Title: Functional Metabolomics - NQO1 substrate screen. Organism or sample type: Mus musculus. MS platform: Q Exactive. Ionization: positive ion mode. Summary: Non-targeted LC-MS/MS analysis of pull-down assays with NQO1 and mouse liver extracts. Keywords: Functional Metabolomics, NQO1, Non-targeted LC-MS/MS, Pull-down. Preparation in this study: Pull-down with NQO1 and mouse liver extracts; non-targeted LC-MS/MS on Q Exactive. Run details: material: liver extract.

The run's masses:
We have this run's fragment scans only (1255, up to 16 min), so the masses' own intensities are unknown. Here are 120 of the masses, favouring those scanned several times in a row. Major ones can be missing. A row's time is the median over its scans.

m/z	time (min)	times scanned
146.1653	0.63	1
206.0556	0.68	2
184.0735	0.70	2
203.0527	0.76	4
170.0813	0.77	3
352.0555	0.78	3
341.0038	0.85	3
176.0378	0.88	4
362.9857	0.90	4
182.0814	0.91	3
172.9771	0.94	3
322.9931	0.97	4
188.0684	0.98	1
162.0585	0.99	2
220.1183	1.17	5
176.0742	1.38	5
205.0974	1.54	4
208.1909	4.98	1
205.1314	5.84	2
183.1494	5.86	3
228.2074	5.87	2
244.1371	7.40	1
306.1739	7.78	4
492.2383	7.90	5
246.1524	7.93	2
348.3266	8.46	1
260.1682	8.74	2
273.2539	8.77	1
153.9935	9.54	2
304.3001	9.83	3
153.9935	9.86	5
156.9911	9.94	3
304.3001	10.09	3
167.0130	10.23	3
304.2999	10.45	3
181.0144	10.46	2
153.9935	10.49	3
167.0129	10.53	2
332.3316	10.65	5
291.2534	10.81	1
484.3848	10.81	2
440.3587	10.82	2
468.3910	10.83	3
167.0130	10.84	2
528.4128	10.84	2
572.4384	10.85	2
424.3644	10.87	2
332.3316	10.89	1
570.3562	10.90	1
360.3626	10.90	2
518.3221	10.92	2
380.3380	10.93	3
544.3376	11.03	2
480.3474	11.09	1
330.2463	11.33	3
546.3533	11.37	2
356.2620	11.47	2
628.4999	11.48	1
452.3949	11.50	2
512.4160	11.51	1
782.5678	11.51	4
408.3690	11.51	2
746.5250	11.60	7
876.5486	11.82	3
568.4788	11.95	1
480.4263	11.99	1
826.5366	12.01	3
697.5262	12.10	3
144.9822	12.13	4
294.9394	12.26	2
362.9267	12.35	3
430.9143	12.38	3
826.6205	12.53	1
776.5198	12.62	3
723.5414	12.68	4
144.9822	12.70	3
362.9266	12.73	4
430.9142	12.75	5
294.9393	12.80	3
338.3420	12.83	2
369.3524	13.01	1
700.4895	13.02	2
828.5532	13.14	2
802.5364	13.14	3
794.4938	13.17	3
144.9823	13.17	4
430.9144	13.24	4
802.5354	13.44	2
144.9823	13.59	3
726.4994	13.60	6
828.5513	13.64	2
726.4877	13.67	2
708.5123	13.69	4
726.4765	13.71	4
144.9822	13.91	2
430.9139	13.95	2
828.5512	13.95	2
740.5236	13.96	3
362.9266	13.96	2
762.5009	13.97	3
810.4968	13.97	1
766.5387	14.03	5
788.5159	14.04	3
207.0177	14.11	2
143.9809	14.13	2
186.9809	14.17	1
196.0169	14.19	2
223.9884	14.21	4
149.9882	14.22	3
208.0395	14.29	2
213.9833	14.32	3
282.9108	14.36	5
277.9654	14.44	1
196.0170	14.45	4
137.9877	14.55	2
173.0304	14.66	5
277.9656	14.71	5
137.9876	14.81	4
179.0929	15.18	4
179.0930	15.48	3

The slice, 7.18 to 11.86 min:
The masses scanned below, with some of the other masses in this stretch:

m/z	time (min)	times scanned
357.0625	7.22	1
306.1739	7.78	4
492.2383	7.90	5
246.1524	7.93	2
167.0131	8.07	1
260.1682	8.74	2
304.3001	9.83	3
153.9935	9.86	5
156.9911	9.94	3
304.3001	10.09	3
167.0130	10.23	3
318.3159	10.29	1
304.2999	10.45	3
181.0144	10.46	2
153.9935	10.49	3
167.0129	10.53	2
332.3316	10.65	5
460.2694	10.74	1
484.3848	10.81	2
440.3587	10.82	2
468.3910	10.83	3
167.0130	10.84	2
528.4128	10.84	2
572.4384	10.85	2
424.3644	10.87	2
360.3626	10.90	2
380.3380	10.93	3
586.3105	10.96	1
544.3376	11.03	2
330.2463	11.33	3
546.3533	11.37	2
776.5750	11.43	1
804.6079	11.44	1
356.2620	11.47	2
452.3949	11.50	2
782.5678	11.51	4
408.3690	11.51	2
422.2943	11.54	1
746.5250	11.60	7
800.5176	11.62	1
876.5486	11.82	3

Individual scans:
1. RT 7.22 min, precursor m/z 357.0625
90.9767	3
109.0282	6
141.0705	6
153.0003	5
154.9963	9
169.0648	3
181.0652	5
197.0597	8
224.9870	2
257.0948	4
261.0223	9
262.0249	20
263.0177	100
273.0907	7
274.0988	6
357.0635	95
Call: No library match. Formula candidates: C16H13ClF3N2O2+ 0.35.

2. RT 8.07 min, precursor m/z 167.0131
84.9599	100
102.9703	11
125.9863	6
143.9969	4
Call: Reads as inorganic or metal-containing ion. Confidence 0.80.

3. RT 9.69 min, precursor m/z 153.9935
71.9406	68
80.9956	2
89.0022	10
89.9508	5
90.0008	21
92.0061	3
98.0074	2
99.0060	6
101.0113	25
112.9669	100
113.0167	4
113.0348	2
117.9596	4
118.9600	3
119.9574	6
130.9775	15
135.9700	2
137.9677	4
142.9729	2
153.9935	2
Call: Reads as inorganic or metal-containing ion. This scan alone may not settle the call. Confidence 0.78.

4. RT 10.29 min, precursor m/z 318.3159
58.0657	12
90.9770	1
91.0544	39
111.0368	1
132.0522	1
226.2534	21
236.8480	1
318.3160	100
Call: Likely Benzalkonium, CCCCCCCCCCCCC[N+](C)(C)Cc1ccccc1 or a close isomer (C22H40N, [M]+). Confidence 0.79. Likely class: Benzene and substituted derivatives.
Peak assignments: 58.0657: C3H8N+; 91.0544: C7H7+; 226.2534: C15H32N+ loss of C7H8; 318.3160: precursor

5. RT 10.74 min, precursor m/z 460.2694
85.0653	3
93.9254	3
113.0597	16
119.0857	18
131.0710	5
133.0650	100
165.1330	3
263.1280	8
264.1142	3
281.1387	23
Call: Best ion formula, uncertain: C26H38NO6+. Confidence 0.84.
Peak assignments: 113.0597: C6H9O2+; 119.0857: C9H11+; 131.0710: C6H11O3+; 133.0650: C9H9O+; 263.1280: C15H19O4+ loss of C11H19NO2; 281.1387: C15H21O5+ loss of C11H17NO

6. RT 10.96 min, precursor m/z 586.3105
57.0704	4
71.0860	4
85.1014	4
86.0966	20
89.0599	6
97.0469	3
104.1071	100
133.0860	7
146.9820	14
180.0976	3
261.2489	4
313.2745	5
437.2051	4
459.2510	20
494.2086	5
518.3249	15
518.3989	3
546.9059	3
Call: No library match. Formula: undetermined.

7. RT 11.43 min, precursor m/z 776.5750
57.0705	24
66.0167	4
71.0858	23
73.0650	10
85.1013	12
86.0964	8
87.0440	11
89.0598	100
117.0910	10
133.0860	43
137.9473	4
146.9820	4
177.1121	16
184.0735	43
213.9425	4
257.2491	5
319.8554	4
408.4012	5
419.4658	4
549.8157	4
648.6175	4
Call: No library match. Formula: undetermined.

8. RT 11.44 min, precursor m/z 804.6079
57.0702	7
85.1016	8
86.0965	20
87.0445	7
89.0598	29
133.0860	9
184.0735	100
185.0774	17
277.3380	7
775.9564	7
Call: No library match. Formula: undetermined.

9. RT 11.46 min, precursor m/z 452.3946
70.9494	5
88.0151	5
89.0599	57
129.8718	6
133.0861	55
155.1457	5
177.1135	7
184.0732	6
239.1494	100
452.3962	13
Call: Likely CCCCCCCCCCCCCCOCCOCCOCCOCCOCCO or a close isomer (C24H50O6, [M+NH4]+). Confidence 0.73. Likely class: Organooxygen compounds.
Peak assignments: 239.1494: C10H23O6+; 452.3962: precursor

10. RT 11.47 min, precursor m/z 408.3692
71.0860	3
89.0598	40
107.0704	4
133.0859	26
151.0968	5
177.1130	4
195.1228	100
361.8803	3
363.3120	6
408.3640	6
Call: C22H50NO5+; most likely C22H46O5 as [M+NH4]+. No structure assigned. Confidence 0.84. Likely class: Organooxygen compounds.
Ranked candidates for C22H46O5 [M+NH4]+: 2-[2-[2-(2-tetradecoxyethoxy)ethoxy]ethoxy]ethanol, CCCCCCCCCCCCCCOCCOCCOCCOCCO 0.30; CCCCCCCCCCCCC(C)OCCOCCOCCOCCO (in silico) 0.03; other 0.67
Peak assignments: 151.0968: C6H15O4+; 195.1228: C8H19O5+; 363.3120: C20H43O5+ loss of C2H7N; 408.3640: precursor

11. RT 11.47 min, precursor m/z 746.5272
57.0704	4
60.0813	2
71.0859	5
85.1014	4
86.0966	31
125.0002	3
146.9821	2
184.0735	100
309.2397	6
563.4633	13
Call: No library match. Formula: undetermined.

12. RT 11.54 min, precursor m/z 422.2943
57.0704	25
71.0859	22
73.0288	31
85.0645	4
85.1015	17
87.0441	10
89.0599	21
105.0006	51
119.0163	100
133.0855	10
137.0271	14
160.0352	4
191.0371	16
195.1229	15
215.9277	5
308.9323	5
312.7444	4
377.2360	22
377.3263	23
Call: C21H44NO5S+; most likely C21H40O5S as [M+NH4]+. No structure assigned. Confidence 0.84. Likely class: Carboxylic acids and derivatives.
Peak assignments: 57.0704: C4H9+; 71.0859: C5H11+; 73.0288: C3H5O2+; 85.1015: C6H13+; 87.0441: C4H7O2+; 105.0006: C3H5O2S+; 119.0163: C4H7O2S+; 137.0271: C4H9O3S+; 191.0371: C7H11O4S+; 195.1229: C8H19O5+; 377.2360: C19H37O5S+ loss of C2H7N

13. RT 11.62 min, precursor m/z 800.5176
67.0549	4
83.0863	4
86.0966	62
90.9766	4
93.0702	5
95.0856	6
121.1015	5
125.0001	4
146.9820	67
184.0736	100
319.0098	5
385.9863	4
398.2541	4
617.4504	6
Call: Best ion formula, uncertain: C44H76NNaO8P+. Confidence 0.81. Likely class: Glycerophospholipids.
Peak assignments: 83.0863: C6H11+; 86.0966: C5H12N+; 93.0702: C7H9+; 95.0856: C7H11+; 121.1015: C9H13+; 146.9820: C2H5NaO4P+

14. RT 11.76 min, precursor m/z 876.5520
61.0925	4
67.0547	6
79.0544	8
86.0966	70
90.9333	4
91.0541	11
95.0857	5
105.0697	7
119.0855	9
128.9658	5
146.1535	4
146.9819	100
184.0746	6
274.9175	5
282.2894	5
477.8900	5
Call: Probably PC 42:10, C50H80NO8P, as [M+Na]+. Confidence 0.76.
Peak assignments: 67.0547: C5H7+; 79.0544: C6H7+; 86.0966: C5H12N+; 91.0541: C7H7+; 95.0857: C7H11+; 105.0697: C8H9+; 119.0855: C9H11+; 146.1535: C8H20NO+; 146.9819: C2H5NaO4P+

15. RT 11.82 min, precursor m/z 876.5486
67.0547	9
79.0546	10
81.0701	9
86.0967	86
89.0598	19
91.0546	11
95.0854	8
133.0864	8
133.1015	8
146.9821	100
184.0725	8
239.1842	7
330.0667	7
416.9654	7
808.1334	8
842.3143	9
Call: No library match. Formula: undetermined.

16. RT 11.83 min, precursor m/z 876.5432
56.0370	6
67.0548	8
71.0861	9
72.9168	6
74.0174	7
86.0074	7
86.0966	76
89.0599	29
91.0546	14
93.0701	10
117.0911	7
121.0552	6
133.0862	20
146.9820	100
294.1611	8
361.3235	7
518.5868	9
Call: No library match. Formula: undetermined.

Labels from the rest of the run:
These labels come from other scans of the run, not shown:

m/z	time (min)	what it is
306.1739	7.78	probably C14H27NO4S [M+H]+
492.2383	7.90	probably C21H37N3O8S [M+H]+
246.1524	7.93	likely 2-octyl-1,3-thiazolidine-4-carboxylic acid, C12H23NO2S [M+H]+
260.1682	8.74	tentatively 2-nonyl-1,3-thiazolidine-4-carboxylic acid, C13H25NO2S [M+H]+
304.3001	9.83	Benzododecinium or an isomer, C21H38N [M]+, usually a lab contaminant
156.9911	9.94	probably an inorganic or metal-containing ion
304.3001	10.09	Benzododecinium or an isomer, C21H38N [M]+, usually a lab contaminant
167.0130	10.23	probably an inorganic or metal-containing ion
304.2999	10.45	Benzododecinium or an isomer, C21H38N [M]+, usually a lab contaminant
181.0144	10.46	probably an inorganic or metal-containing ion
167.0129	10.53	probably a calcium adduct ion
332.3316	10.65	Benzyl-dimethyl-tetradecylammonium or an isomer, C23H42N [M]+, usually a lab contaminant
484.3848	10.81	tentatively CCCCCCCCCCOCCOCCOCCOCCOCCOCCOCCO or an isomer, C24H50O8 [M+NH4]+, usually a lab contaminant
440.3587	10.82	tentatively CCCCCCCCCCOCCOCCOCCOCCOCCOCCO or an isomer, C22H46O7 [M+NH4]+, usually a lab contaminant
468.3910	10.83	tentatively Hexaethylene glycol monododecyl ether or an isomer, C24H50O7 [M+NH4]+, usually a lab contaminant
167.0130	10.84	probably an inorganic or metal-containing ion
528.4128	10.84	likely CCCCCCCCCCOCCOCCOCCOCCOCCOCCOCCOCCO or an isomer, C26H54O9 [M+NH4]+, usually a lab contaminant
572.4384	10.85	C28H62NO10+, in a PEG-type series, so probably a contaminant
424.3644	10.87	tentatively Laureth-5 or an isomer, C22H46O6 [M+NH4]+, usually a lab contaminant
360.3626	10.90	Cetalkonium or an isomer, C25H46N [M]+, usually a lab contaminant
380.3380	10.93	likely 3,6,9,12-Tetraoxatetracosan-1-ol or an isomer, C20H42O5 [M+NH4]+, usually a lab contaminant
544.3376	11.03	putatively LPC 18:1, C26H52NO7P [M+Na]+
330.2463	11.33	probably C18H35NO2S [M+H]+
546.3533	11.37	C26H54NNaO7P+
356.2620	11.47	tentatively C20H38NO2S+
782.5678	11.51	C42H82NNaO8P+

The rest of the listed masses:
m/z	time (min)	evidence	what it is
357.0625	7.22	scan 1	not assigned
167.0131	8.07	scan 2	probably an inorganic or metal-containing ion
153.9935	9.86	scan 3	probably an inorganic or metal-containing ion
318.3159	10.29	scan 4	likely Benzalkonium or an isomer, C22H40N [M]+, usually a lab contaminant
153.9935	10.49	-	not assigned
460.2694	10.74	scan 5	tentatively C26H38NO6+
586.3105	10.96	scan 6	not assigned
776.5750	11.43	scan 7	not assigned
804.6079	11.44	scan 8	not assigned
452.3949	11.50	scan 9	likely CCCCCCCCCCCCCCOCCOCCOCCOCCOCCO or an isomer, C24H50O6 [M+NH4]+, usually a lab contaminant
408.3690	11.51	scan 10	probably C22H46O5 [M+NH4]+, in a PEG-type series, so probably a contaminant
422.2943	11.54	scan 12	probably C21H40O5S [M+NH4]+
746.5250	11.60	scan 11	not assigned
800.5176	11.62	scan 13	tentatively C44H76NNaO8P+
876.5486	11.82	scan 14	likely PC 42:10, C50H80NO8P [M+Na]+